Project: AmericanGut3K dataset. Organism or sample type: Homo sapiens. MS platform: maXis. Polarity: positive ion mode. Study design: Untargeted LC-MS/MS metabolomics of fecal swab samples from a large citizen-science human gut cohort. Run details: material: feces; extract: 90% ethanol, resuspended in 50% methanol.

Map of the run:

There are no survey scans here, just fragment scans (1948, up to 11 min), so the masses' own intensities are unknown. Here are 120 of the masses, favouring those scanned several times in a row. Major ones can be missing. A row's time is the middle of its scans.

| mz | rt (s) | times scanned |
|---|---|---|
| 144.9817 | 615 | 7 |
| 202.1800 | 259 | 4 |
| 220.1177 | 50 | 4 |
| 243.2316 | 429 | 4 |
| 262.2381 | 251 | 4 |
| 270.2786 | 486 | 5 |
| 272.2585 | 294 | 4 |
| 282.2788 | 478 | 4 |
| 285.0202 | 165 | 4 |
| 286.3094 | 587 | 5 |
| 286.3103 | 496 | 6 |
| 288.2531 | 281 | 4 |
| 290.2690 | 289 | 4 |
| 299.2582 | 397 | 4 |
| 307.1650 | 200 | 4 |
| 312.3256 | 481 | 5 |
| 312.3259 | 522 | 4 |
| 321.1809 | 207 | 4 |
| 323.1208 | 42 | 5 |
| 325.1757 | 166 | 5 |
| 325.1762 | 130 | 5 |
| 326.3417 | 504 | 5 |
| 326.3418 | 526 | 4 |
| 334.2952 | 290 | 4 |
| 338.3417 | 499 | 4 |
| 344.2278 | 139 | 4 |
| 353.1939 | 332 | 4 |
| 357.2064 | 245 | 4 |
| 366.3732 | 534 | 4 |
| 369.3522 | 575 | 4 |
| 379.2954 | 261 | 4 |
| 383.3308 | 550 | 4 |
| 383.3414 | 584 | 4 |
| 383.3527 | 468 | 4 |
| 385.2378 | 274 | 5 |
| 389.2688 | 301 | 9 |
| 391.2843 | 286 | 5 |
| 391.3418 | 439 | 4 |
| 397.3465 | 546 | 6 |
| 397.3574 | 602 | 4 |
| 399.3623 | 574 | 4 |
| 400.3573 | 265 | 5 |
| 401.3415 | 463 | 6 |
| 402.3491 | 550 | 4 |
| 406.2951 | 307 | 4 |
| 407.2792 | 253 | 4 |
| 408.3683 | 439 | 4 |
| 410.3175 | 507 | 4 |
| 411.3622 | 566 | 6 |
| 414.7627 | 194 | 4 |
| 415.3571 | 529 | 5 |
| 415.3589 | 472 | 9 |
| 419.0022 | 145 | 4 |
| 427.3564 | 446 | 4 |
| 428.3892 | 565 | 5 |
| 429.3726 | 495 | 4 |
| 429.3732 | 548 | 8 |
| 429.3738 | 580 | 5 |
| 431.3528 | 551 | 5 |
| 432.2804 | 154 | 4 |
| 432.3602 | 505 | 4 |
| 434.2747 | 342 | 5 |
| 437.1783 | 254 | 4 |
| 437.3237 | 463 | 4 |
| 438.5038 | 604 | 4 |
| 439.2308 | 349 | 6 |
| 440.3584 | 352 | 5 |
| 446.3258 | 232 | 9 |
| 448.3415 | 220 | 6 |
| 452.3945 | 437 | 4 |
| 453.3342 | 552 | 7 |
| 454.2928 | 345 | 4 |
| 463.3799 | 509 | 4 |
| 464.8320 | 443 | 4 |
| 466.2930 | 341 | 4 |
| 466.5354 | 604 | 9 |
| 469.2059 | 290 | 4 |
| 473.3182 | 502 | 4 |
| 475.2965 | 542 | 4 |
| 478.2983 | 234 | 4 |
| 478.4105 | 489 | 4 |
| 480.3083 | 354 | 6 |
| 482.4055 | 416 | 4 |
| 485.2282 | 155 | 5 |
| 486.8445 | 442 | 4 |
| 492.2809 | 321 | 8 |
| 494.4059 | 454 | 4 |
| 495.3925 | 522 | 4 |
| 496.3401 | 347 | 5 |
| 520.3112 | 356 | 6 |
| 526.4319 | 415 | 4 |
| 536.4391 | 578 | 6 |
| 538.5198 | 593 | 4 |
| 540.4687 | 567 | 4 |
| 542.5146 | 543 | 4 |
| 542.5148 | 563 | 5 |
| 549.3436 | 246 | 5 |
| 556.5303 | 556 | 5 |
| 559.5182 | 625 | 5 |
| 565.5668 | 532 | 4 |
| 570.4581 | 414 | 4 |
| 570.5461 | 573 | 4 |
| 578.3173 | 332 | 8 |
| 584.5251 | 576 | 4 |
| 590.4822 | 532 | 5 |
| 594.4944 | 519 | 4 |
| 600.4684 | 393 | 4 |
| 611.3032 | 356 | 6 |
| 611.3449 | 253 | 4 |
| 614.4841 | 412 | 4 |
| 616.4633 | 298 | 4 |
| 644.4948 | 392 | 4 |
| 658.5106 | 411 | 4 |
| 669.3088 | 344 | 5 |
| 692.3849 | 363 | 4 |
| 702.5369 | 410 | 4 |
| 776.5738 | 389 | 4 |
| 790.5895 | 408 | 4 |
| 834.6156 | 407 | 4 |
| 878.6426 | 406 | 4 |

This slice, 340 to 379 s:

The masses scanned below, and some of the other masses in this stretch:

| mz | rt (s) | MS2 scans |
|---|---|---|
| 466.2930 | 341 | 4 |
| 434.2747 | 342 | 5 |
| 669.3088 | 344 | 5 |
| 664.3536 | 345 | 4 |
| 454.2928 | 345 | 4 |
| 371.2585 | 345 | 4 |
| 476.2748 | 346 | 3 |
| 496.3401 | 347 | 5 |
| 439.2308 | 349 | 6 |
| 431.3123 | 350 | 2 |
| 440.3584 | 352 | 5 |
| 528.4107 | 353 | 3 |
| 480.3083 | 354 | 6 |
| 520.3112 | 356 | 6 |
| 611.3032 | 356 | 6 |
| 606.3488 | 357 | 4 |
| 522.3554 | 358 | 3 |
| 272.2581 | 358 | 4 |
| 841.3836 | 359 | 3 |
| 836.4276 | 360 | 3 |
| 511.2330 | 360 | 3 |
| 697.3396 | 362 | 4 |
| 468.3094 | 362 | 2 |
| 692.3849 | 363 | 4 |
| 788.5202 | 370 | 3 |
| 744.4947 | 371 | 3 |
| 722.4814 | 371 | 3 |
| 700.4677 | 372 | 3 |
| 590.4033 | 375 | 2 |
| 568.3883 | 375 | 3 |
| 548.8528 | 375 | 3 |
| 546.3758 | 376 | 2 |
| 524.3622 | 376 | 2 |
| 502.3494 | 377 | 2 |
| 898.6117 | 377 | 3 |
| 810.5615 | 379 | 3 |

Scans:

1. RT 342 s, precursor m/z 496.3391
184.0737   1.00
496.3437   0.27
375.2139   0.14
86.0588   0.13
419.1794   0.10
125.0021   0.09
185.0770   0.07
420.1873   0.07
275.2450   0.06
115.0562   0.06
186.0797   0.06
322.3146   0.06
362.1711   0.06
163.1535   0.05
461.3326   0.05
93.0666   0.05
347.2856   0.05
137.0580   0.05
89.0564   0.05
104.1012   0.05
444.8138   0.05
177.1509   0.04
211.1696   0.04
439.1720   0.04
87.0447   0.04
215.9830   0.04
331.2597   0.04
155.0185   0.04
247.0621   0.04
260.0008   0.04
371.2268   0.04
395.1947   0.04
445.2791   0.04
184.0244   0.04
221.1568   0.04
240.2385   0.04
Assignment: Ion formula C24H51NO7P+; adduct and structure open. Likely class: Glycerophospholipids.
Peak formulas, by exact mass: 87.0447: C4H7O2+; 184.0737: C5H15NO4P+; 211.1696: C13H23O2+; 496.3437: C24H51NO7P+ (precursor)

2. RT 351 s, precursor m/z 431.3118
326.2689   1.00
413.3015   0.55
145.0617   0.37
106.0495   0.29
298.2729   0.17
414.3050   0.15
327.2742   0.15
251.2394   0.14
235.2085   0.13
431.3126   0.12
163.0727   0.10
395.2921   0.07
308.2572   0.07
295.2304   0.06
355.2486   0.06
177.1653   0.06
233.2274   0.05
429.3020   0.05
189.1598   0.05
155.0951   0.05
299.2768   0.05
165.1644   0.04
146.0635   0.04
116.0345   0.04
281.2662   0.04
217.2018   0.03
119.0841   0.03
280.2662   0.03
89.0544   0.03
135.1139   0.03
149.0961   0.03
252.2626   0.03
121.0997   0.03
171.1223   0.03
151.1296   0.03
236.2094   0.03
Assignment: Likely formula C22H42N2O6 ([M+H]+, ion C22H43N2O6+). Likely class: Carboxylic acids and derivatives.
Peak formulas, by exact mass: 106.0495: C3H8NO3+; 165.1644: C12H21+; 189.1598: C9H21N2O2+; 233.2274: C17H29+; 298.2729: C18H36NO2+; 308.2572: C19H34NO2+; 326.2689: C19H36NO3+; 355.2486: C20H35O5+ (C2H8N2O lost); 395.2921: C22H39N2O4+ (2 H2O lost); 413.3015: C22H41N2O5+ (H2O lost); 431.3126: C22H43N2O6+ (precursor)
Structure candidates for C22H42N2O6 [M+H]+, most likely first: N-3-hydroxy-13-methyl-hexadecanoyl glycyl-serine, CC(C)CCCCCCCCCCCC(O)CC(=O)NCC(=O)NC(CO)C(=O)O (46%); CCCCCCCCCCCCCCC(O)CC(=O)NCC(=O)NC(CO)C(=O)O (in silico) (4%); something else (50%)

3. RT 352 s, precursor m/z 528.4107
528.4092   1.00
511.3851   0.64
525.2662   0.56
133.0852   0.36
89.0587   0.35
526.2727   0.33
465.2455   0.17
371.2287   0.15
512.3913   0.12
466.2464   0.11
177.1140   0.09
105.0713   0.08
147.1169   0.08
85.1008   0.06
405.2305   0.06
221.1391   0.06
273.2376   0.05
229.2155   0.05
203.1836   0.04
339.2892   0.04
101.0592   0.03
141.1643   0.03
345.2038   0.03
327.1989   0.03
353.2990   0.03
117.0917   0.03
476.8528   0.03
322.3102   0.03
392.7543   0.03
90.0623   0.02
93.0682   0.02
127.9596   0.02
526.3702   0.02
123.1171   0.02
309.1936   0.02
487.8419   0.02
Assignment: Likely formula C26H54O9 ([M+NH4]+, ion C26H58NO9+). Likely class: Organooxygen compounds.
Peak formulas, by exact mass: 85.1008: C6H13+; 89.0587: C4H9O2+; 101.0592: C5H9O2+; 117.0917: C6H13O2+; 133.0852: C6H13O3+; 141.1643: C10H21+; 147.1169: C11H15+; 177.1140: C11H15NO+•; 221.1391: C10H21O5+; 229.2155: C14H29O2+; 327.1989: C14H31O8+; 371.2287: C16H35O9+; 511.3851: C26H55O9+ (NH3 lost); 528.4092: C26H58NO9+ (precursor)
Structure candidates for C26H54O9 [M+NH4]+, most likely first: CCCCCCCCCCOCCOCCOCCOCCOCCOCCOCCOCCO (45%); CC(C)CCCCCCCOCCOCCOCCOCCOCCOCCOCCOCCO (5%); CCCCCC(CCC)COCCOCCOCCOCCOCCOCCOCCOCCO (4%); something else (46%)

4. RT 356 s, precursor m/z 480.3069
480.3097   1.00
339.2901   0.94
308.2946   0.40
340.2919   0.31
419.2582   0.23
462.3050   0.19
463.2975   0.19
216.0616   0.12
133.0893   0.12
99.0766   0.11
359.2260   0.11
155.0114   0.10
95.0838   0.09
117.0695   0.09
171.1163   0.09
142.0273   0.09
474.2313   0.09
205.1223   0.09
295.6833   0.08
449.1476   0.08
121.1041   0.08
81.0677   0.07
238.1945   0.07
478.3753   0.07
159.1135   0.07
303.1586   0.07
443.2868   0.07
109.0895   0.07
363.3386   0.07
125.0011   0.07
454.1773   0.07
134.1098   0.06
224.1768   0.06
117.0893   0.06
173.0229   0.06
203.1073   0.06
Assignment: Level 3: LPE 18:1 | C23H46NO7P | [M+H]+.
Peak formulas, by exact mass: 117.0695: C9H9+; 133.0893: C9H11N+•; 171.1163: C13H15+; 203.1073: C13H15O2+; 205.1223: C13H17O2+; 216.0616: C5H15NO6P+; 308.2946: C20H38NO+; 339.2901: C21H39O3+; 480.3097: C23H47NO7P+ (precursor)

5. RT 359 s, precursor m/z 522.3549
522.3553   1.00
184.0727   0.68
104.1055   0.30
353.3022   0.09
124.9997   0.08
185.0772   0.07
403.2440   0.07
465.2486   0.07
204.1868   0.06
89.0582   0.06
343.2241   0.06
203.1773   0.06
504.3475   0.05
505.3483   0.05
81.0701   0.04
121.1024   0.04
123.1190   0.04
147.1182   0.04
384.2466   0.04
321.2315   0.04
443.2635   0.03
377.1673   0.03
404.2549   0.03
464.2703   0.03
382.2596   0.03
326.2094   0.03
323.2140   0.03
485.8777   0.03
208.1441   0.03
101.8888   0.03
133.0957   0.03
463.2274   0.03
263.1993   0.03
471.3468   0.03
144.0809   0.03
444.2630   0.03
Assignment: Fragments are those of a lysophosphatidylcholine. Mass fits LPC 18:1, C26H52NO7P, as [M+H]+. Double-bond position and branching are not determined.
Peak formulas, by exact mass: 81.0701: C6H9+; 124.9997: C2H6O4P+; 184.0727: C5H15NO4P+; 326.2094: C14H33NO5P+; 343.2241: C15H36O6P+; 353.3022: C22H41O3+; 404.2549: C20H39NO5P+; 522.3553: C26H53NO7P+ (precursor)

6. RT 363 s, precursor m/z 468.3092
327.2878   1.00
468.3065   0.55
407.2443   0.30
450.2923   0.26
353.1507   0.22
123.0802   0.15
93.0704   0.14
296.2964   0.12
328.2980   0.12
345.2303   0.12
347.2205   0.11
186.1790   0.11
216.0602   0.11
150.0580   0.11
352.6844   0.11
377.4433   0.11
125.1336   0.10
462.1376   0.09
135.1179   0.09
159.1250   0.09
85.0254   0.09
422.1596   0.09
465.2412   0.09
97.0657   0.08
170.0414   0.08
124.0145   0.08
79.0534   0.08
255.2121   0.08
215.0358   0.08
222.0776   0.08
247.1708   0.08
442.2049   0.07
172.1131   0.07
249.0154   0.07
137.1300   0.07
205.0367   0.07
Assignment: LPE 17:0, C22H46NO7P, [M+H]+; lysophosphatidylethanolamine by its class-specific fragments.
Peak formulas, by exact mass: 79.0534: C6H7+; 93.0704: C7H9+; 123.0802: C8H11O+; 124.0145: C2H7NO3P+; 327.2878: C20H39O3+; 468.3065: C22H47NO7P+ (precursor)

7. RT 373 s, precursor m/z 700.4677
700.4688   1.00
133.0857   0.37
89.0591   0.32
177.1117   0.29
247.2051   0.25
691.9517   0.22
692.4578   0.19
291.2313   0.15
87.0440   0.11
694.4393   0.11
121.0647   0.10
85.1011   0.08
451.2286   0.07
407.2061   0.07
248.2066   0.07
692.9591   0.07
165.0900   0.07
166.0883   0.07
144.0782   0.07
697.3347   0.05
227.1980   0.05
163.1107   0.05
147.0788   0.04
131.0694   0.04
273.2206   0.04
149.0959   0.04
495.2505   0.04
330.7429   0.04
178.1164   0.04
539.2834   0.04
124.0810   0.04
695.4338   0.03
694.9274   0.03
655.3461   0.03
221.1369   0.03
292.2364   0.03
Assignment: Low-mass fragments fit 89.0591 C4H9O2+, 87.0440 C4H7O2+, 85.1011 C6H13+. Commonly read as 89.0591 (polyethylene glycol unit), though other structures fit. Formula: undetermined. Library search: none.

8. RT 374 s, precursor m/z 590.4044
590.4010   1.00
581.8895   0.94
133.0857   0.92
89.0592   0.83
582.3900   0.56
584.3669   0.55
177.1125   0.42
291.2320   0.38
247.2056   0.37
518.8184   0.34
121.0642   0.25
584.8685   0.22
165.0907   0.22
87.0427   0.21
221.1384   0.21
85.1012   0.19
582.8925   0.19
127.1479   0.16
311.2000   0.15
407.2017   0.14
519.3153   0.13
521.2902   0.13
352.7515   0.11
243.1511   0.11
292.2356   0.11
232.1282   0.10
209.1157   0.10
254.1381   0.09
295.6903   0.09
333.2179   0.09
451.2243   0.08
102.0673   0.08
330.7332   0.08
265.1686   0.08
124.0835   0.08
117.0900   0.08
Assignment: Low-mass fragments fit 127.1479 C9H19+, 89.0592 C4H9O2+, 85.1012 C6H13+. Commonly read as 89.0592 (polyethylene glycol unit), though other structures fit. Formula: undetermined. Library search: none.

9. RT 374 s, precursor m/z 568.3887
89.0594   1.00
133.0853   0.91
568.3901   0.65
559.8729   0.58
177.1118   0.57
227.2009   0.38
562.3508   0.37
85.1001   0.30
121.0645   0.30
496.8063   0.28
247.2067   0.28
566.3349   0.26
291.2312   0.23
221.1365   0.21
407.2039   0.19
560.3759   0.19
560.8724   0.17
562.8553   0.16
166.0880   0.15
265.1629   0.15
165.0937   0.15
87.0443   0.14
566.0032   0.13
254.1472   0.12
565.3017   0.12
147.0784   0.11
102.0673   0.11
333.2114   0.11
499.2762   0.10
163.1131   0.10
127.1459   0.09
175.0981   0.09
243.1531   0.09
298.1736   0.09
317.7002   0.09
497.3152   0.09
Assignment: Low-mass fragments fit 89.0594 C4H9O2+, 87.0443 C4H7O2+, 85.1001 C6H13+. Commonly read as 89.0594 (polyethylene glycol unit), though other structures fit. Formula: undetermined. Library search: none.

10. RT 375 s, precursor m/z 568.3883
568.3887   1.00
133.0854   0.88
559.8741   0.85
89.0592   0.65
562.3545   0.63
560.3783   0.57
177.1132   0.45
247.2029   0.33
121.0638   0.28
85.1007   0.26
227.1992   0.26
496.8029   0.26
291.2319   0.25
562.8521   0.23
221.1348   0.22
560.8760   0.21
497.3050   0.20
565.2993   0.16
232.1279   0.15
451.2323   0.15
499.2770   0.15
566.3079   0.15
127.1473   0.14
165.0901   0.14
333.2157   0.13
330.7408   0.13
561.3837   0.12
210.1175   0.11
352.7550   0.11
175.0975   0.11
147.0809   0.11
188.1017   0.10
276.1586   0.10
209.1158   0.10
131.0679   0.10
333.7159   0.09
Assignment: Low-mass fragments fit 127.1473 C9H19+, 89.0592 C4H9O2+, 85.1007 C6H13+. Commonly read as 89.0592 (polyethylene glycol unit), though other structures fit. Formula: undetermined. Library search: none.

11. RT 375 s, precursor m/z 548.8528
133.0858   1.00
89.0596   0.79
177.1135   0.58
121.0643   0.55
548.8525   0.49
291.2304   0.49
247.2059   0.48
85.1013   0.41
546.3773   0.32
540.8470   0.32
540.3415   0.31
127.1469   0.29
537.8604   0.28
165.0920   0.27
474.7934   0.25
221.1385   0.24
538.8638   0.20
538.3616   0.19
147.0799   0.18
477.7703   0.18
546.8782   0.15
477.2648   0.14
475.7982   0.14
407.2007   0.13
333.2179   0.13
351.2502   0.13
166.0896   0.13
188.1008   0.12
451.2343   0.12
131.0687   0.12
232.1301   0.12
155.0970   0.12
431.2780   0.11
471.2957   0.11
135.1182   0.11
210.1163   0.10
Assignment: Low-mass fragments fit 127.1469 C9H19+, 89.0596 C4H9O2+, 85.1013 C6H13+. Commonly read as 89.0596 (polyethylene glycol unit), though other structures fit. Formula: undetermined. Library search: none.

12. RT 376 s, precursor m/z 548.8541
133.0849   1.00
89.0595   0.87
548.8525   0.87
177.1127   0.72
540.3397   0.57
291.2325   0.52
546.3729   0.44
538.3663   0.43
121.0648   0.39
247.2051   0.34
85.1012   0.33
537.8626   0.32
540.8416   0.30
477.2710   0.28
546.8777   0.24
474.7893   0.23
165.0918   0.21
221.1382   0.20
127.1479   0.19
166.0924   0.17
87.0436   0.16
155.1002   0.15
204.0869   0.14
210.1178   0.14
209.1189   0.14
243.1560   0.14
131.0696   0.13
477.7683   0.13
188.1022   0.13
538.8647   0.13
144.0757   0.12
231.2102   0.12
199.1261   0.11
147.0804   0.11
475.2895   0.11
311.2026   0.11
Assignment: Low-mass fragments fit 144.0757 C5H10N3O2+, 127.1479 C9H19+, 121.0648 C8H9O+, 89.0595 C4H9O2+, 87.0436 C4H7O2+, 85.1012 C6H13+. Commonly read as 89.0595 (polyethylene glycol unit), though other structures fit. Formula: undetermined. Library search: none.

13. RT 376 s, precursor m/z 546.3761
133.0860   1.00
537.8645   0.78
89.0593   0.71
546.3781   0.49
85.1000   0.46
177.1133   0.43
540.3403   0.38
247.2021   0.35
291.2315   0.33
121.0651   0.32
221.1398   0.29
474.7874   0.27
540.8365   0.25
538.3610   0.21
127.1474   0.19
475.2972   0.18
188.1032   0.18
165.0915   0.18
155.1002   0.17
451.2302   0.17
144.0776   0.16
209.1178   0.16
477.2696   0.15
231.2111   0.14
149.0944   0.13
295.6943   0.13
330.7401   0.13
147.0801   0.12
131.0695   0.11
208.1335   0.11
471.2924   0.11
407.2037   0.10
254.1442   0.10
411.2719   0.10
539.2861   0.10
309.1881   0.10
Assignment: Low-mass fragments fit 165.0915 C10H13O2+, 133.0860 C6H13O3+, 127.1474 C9H19+, 121.0651 C8H9O+, 89.0593 C4H9O2+, 85.1000 C6H13+. Commonly read as 133.0860 (polyethylene glycol unit), 89.0593 (polyethylene glycol unit), though other structures fit. Formula: undetermined. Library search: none.

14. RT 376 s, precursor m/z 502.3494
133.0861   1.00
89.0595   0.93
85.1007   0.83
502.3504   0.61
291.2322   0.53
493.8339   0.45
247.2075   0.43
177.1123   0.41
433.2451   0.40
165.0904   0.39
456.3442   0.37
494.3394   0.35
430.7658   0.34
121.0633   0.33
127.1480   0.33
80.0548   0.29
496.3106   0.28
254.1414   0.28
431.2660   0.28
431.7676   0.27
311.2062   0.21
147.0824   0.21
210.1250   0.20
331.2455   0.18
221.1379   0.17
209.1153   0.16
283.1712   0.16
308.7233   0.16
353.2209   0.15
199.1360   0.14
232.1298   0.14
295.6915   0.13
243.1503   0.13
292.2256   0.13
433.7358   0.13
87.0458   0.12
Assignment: Losses from the precursor: CH2O2 to 456.3442. Low-mass fragments fit 133.0861 C6H13O3+, 127.1480 C9H19+, 89.0595 C4H9O2+, 85.1007 C6H13+. Commonly read as 133.0861 (polyethylene glycol unit), 89.0595 (polyethylene glycol unit), though other structures fit. Formula: undetermined. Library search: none.

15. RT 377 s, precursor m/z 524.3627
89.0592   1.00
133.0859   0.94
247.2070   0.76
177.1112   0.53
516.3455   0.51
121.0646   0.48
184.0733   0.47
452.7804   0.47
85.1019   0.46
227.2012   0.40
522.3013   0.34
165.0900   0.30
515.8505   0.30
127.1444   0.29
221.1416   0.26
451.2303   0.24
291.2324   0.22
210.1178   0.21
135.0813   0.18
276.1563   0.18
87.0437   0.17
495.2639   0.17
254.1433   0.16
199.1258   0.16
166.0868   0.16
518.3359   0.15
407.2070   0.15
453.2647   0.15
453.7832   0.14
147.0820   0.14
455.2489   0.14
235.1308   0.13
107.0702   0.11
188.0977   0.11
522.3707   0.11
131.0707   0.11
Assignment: Low-mass fragments fit 166.0868 C9H12NO2+, 133.0859 C6H13O3+, 131.0707 C6H11O3+, 107.0702 C4H11O3+, 89.0592 C4H9O2+, 87.0437 C4H7O2+, 85.1019 C6H13+. Commonly read as 133.0859 (polyethylene glycol unit), 89.0592 (polyethylene glycol unit), though other structures fit. Formula: undetermined. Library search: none.

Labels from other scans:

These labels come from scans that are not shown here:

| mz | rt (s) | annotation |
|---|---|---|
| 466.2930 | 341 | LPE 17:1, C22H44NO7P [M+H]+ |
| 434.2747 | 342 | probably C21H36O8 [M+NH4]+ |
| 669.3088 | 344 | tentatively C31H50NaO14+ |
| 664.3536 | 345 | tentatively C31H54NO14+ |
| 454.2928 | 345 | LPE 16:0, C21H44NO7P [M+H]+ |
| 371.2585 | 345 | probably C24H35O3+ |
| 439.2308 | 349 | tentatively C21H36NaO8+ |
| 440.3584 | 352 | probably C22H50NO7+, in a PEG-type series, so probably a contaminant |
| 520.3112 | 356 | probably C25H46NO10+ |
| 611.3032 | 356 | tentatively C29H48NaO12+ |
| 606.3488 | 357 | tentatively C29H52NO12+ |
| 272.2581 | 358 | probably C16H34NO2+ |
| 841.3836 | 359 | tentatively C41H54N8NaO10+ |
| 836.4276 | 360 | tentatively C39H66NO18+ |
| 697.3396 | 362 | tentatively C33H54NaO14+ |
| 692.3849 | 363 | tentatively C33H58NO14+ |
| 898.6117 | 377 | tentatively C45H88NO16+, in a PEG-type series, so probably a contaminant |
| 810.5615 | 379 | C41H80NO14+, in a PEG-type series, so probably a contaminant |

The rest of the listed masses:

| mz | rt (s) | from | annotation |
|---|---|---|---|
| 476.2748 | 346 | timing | probably [M+Na]+ of the molecule that gives 454.2928 (LPE 16:0) |
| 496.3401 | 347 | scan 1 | C24H51NO7P+ |
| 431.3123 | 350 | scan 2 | probably C22H42N2O6 [M+H]+ |
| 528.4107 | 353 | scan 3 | probably C26H54O9 [M+NH4]+, in a PEG-type series, so probably a contaminant |
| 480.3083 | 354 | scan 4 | LPE 18:1, C23H46NO7P [M+H]+ |
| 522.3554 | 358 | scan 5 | LPC 18:1, C26H52NO7P [M+H]+ |
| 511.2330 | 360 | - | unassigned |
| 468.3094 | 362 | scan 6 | LPE 17:0, C22H46NO7P [M+H]+ |
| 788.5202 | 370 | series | probably a PEG-type polymer or detergent, in a series with steps of C2H4O |
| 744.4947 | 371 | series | probably a PEG-type polymer or detergent, in a series with steps of C2H4O |
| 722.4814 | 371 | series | probably a PEG-type polymer or detergent, in a series with steps of C2H4O |
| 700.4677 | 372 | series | probably a PEG-type polymer or detergent, in a series with steps of C2H4O |
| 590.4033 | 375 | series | probably a PEG-type polymer or detergent, in a series with steps of C2H4O |
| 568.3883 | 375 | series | probably a PEG-type polymer or detergent, in a series with steps of C2H4O |
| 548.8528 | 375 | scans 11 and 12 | unassigned |
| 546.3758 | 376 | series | probably a PEG-type polymer or detergent, in a series with steps of C2H4O |
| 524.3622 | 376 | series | probably a PEG-type polymer or detergent, in a series with steps of C2H4O |
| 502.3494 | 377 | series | probably a PEG-type polymer or detergent, in a series with steps of C2H4O |

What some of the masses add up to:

- At 345 s, 2 masses probably come from one molecule, LPE 16:0 (C21H44NO7P): 454.2928 [M+H]+ and 476.2748 [M+Na]+.